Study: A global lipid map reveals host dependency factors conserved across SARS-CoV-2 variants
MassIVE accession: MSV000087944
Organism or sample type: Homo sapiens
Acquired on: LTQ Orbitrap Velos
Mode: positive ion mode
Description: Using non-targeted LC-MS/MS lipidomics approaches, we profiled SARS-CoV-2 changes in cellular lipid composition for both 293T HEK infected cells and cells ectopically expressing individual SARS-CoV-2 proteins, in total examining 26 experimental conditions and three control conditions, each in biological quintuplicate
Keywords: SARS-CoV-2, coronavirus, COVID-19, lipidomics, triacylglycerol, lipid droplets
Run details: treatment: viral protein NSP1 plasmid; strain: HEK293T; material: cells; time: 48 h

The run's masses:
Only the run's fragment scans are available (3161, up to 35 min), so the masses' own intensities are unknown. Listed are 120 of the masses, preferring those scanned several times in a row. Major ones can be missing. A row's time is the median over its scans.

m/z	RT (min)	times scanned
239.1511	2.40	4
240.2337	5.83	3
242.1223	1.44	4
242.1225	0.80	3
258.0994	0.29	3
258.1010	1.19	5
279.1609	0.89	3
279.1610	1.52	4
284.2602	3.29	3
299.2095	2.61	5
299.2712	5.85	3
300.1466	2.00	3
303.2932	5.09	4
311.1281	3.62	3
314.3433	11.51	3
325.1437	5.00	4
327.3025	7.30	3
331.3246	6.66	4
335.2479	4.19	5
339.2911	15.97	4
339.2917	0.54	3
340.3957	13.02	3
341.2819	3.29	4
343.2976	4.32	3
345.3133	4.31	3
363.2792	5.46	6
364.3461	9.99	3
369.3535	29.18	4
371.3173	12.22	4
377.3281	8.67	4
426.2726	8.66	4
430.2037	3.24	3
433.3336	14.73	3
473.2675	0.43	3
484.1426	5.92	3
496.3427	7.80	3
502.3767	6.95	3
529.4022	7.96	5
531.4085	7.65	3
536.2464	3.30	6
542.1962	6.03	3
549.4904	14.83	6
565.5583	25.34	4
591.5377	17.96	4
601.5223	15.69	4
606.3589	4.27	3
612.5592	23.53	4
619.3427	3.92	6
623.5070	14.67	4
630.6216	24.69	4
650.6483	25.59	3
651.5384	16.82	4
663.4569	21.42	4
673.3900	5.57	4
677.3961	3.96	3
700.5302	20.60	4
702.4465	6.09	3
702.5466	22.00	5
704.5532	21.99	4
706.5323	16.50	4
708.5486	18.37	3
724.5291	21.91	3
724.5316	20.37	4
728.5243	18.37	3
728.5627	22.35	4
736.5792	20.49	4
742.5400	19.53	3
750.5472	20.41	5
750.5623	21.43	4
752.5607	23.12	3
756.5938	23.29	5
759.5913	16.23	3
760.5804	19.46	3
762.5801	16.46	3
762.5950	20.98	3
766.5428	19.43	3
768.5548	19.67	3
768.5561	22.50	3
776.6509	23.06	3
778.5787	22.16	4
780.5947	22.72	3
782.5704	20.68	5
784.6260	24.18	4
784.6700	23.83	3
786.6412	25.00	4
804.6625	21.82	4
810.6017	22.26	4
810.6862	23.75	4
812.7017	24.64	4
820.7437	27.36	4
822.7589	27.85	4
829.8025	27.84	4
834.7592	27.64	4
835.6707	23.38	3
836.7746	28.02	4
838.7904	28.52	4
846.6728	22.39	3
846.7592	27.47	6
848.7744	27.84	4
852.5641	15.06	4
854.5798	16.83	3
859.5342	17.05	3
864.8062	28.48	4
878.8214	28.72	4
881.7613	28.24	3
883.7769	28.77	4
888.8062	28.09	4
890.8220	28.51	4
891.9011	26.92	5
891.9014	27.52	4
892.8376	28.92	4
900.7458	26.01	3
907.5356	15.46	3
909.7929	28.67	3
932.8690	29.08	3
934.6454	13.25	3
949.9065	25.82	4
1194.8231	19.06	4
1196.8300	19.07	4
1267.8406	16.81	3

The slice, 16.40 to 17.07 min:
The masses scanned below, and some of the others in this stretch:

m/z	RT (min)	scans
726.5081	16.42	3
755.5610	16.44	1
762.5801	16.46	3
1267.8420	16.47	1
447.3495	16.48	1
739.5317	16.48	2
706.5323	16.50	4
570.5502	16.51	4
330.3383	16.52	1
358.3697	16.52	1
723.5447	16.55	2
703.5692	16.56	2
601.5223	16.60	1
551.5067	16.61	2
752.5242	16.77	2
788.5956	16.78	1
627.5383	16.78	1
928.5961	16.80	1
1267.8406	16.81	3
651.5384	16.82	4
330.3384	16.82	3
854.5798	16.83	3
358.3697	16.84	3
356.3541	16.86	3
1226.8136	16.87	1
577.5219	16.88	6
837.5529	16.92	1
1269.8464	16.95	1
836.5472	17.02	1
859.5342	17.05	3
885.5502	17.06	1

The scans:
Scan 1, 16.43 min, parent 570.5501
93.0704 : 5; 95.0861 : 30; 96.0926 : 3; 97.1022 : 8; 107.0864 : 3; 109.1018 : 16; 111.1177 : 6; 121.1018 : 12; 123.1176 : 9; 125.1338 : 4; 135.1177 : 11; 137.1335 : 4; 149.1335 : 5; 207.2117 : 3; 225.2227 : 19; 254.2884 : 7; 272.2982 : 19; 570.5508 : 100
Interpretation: Best ion formula, uncertain: C35H72NO4+. This scan alone may not settle the call.
Peak assignments:
93.0704 C7H9+
95.0861 C7H11+
97.1022 C7H13+
107.0864 C8H11+
109.1018 C8H13+
111.1177 C8H15+
121.1018 C9H13+
123.1176 C9H15+
125.1338 C9H17+
135.1177 C10H15+
137.1335 C10H17+
149.1335 C11H17+
207.2117 C15H27+
225.2227 C15H29O+
570.5508 C35H72NO4+ precursor

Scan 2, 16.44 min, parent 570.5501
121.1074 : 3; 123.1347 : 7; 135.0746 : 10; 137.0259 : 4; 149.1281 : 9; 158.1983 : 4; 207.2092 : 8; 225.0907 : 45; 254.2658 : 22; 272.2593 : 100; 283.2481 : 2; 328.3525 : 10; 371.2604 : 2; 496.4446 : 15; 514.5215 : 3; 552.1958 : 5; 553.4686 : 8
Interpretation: Best ion formula, uncertain: C35H72NO4+. This scan alone may not settle the call.
Peak assignments:
272.2593 C16H34NO2+

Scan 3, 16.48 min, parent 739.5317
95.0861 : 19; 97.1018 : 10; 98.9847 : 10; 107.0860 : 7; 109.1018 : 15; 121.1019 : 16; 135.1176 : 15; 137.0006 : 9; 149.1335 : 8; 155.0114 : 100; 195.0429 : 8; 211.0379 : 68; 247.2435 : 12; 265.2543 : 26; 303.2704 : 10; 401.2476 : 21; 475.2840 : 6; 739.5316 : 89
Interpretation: Ranked ion formulas (unconfirmed): C42H76O8P+ 0.65. If right, neutral C42H75O8P, [M+H]+. If C42H76O8P+: assigned product ions: 475.2840 C24H44O7P+, 401.2476 C21H38O5P+, 303.2704 C21H35O+, 265.2543 C18H33O+, 247.2435 C18H31+, 211.0379 C6H12O6P+, 195.0429 C6H12O5P+, 155.0114 C3H8O5P+, 149.1335 C11H17+, 137.0006 C3H6O4P+, 135.1176 C10H15+, 121.1019 C9H13+, 109.1018 C8H13+, 107.0860 C8H11+, 98.9847 H4O4P+, 97.1018 C7H13+, 95.0861 C7H11+. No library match.

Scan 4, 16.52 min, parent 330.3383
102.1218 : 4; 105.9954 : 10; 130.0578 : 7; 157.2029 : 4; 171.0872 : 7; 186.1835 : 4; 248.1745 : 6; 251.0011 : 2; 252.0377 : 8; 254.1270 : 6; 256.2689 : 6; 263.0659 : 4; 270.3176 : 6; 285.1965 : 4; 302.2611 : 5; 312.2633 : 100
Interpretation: Best ion formula, uncertain: C20H44NO2+. Some main peaks are unassigned, so the spectrum may be mixed.

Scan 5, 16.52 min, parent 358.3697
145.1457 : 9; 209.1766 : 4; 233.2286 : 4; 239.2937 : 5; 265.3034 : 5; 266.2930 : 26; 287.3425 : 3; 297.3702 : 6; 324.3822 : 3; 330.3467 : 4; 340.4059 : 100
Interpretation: Best ion formula, uncertain: C22H48NO2+.

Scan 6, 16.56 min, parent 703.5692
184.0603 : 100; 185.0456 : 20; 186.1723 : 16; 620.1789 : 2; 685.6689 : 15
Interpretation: Best ion formula, uncertain: C47H75O4+. This scan alone may not settle the call. Some main peaks are unassigned, so the spectrum may be mixed.

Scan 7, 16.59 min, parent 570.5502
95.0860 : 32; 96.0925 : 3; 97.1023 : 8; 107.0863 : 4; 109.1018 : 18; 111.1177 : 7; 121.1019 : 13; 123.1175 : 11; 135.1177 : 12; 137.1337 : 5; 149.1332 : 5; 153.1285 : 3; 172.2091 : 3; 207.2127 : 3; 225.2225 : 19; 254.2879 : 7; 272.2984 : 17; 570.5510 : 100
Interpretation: Best ion formula, uncertain: C35H72NO4+. This scan alone may not settle the call.
Peak assignments:
95.0860 C7H11+
97.1023 C7H13+
107.0863 C8H11+
109.1018 C8H13+
111.1177 C8H15+
121.1019 C9H13+
123.1175 C9H15+
135.1177 C10H15+
137.1337 C10H17+
149.1332 C11H17+
153.1285 C10H17O+
207.2127 C15H27+
225.2225 C15H29O+
570.5510 C35H72NO4+ precursor

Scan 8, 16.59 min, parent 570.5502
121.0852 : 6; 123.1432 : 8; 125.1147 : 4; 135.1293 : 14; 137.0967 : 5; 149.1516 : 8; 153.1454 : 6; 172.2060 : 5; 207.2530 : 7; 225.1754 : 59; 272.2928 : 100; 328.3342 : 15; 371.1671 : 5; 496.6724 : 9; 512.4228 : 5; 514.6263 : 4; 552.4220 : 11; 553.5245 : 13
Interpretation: Best ion formula, uncertain: C35H72NO4+. This scan alone may not settle the call.

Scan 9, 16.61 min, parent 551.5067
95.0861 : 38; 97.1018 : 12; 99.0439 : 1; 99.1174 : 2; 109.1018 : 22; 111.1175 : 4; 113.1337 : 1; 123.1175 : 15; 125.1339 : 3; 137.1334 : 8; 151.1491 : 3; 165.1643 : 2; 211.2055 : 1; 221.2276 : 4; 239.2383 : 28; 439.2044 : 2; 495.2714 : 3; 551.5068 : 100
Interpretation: Composition C35H67O4+; not identified further.
Peak assignments:
95.0861 C7H11+
97.1018 C7H13+
99.1174 C7H15+
109.1018 C8H13+
111.1175 C8H15+
123.1175 C9H15+
125.1339 C9H17+
137.1334 C10H17+
151.1491 C11H19+
165.1643 C12H21+
221.2276 C16H29+
239.2383 C16H31O+
551.5068 C35H67O4+ precursor

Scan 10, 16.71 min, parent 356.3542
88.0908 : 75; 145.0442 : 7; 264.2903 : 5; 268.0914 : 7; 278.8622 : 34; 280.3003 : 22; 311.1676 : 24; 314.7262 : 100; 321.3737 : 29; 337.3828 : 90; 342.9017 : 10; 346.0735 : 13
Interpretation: Composition C22H46NO2+; not identified further. Some main peaks are unassigned, so the spectrum may be mixed.

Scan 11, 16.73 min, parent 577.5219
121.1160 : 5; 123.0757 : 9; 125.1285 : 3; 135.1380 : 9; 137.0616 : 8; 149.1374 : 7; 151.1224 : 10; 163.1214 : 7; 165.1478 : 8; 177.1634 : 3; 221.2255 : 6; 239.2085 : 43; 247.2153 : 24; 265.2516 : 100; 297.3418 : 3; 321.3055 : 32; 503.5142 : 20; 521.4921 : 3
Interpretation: Best ion formula, uncertain: C37H69O4+. This scan alone may not settle the call.

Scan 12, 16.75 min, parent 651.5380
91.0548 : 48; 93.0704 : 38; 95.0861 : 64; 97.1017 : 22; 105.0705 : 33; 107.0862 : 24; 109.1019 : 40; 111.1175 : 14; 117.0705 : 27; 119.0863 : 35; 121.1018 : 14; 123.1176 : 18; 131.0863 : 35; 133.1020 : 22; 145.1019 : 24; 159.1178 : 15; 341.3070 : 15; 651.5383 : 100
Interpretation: Likely formula C43H72O5 ([M+H-H2O]+, ion C43H71O4+).
Peak assignments:
91.0548 C7H7+
93.0704 C7H9+
95.0861 C7H11+
97.1017 C7H13+
105.0705 C8H9+
107.0862 C8H11+
109.1019 C8H13+
111.1175 C8H15+
117.0705 C9H9+
119.0863 C9H11+
121.1018 C9H13+
123.1176 C9H15+
131.0863 C10H11+
133.1020 C10H13+
145.1019 C11H13+
159.1178 C12H15+
341.3070 C21H41O3+
651.5383 C43H71O4+ precursor

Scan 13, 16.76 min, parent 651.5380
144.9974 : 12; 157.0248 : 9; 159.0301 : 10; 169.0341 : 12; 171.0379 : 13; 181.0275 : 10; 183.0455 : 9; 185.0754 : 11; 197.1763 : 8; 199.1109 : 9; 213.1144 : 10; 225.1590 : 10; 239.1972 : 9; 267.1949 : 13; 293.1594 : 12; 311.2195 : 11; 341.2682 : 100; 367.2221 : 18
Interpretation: Best ion formula, uncertain: C43H71O4+. This scan alone may not settle the call.

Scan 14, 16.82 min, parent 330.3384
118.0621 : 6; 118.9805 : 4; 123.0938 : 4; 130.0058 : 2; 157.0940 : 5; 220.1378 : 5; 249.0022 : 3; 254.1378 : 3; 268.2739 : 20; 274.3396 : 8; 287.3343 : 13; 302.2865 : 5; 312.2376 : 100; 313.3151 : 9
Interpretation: Best ion formula, uncertain: C20H44NO2+. Some main peaks are unassigned, so the spectrum may be mixed.

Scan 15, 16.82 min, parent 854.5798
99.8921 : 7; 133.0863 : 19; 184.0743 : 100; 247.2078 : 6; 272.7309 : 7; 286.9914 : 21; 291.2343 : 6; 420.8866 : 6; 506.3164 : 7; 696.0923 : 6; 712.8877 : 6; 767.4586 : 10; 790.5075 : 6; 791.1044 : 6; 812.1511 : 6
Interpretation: Best ion formula, uncertain: C43H85NO13P+. This scan alone may not settle the call.
Peak assignments:
133.0863 C6H13O3+
184.0743 C5H15NO4P+
247.2078 C17H27O+
291.2343 C19H31O2+

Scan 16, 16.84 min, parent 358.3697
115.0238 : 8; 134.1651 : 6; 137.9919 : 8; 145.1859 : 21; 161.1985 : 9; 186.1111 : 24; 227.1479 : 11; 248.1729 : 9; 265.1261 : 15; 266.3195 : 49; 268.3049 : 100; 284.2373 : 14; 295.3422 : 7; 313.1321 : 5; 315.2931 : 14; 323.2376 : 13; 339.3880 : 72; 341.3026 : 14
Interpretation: Best ion formula, uncertain: C22H48NO2+.

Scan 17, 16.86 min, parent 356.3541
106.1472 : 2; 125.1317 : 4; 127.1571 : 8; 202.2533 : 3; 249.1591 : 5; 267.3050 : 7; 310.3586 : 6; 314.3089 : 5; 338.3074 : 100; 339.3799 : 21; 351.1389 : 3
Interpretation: Composition C22H46NO2+; not identified further. Some main peaks are unassigned, so the spectrum may be mixed.

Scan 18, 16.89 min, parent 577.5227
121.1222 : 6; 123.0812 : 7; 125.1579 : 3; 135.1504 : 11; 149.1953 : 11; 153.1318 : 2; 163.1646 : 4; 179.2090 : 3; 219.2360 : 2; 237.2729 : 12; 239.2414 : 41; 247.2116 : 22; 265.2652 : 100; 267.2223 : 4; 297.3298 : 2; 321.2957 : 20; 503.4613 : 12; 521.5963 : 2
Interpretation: Composition C37H69O4+; not identified further. This scan alone may not settle the call. Some main peaks are unassigned, so the spectrum may be mixed.

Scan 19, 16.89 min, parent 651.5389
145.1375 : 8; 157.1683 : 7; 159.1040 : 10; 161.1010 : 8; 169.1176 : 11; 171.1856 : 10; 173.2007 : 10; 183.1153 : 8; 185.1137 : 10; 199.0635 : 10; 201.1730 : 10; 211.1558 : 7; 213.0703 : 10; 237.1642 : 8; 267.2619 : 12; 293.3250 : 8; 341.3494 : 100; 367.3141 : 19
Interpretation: Best ion formula, uncertain: C43H71O4+. This scan alone may not settle the call. Some main peaks are unassigned, so the spectrum may be mixed.

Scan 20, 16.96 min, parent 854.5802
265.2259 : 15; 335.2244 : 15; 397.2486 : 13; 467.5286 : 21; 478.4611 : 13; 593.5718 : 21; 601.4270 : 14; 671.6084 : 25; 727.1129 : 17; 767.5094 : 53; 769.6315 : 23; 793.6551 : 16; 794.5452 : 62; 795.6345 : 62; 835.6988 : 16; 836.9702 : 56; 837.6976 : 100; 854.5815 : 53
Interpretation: Best ion formula, uncertain: C43H85NO13P+. This scan alone may not settle the call.

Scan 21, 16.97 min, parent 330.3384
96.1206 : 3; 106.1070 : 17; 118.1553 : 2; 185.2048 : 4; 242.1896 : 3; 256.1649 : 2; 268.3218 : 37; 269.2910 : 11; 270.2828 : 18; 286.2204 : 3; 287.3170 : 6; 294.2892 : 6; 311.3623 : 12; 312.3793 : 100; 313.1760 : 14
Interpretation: Best ion formula, uncertain: C20H44NO2+. Some main peaks are unassigned, so the spectrum may be mixed.

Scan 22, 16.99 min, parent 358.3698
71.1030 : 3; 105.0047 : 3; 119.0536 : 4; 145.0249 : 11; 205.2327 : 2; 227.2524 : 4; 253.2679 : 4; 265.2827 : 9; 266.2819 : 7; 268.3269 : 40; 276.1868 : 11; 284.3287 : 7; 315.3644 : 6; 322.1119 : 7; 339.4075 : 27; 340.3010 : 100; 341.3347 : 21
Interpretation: Best ion formula, uncertain: C22H48NO2+. This scan alone may not settle the call.

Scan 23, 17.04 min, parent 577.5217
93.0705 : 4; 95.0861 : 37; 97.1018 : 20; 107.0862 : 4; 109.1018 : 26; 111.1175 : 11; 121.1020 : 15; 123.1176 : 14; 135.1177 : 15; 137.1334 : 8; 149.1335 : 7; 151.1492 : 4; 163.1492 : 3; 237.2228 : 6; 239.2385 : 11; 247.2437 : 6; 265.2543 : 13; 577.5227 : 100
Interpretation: Composition C37H69O4+; not identified further. Class: Glycerolipids.
Peak assignments:
93.0705 C7H9+
95.0861 C7H11+
97.1018 C7H13+
107.0862 C8H11+
109.1018 C8H13+
111.1175 C8H15+
121.1020 C9H13+
123.1176 C9H15+
135.1177 C10H15+
137.1334 C10H17+
149.1335 C11H17+
151.1492 C11H19+
163.1492 C12H19+
237.2228 C16H29O+
239.2385 C16H31O+
247.2437 C18H31+
265.2543 C18H33O+
577.5227 C37H69O4+ precursor

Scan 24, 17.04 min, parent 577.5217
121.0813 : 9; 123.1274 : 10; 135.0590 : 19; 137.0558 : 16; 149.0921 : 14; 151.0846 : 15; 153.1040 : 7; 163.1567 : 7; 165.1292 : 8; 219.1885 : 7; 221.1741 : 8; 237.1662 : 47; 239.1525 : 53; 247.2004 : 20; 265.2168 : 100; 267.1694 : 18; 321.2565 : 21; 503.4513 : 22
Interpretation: Best ion formula, uncertain: C37H69O4+. Some main peaks are unassigned, so the spectrum may be mixed.

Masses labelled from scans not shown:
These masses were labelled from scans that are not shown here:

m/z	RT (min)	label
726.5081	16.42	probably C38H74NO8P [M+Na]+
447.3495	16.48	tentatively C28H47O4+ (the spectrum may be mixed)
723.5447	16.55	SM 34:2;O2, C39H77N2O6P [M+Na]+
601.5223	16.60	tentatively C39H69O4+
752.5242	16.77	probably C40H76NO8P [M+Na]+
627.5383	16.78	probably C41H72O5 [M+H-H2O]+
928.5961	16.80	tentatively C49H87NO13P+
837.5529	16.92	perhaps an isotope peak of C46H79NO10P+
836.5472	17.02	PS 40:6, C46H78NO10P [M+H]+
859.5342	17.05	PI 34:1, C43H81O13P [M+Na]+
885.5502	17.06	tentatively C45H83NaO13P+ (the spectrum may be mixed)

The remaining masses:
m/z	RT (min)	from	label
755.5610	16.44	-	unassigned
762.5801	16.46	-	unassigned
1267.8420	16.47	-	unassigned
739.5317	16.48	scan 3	unassigned
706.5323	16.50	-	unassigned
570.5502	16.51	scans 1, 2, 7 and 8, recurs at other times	tentatively C35H72NO4+ (perhaps background, or a peak's tail)
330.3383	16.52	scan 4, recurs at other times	tentatively C20H44NO2+ (the spectrum may be mixed) (perhaps background, or a peak's tail)
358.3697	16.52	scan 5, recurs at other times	tentatively C22H48NO2+ (perhaps background, or a peak's tail)
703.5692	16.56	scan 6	tentatively C47H75O4+ (the spectrum may be mixed)
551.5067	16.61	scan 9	C35H67O4+
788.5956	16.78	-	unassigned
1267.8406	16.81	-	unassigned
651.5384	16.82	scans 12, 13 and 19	probably C43H72O5 [M+H-H2O]+
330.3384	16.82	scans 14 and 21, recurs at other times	tentatively C20H44NO2+ (the spectrum may be mixed) (perhaps background, or a peak's tail)
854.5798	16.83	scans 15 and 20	tentatively C43H85NO13P+
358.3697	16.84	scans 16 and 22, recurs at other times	tentatively C22H48NO2+ (perhaps background, or a peak's tail)
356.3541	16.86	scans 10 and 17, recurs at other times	probably C22H46NO2+ (the spectrum may be mixed) (perhaps background, or a peak's tail)
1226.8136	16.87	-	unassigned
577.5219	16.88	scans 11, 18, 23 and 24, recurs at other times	tentatively C37H69O4+ (perhaps background, or a peak's tail)
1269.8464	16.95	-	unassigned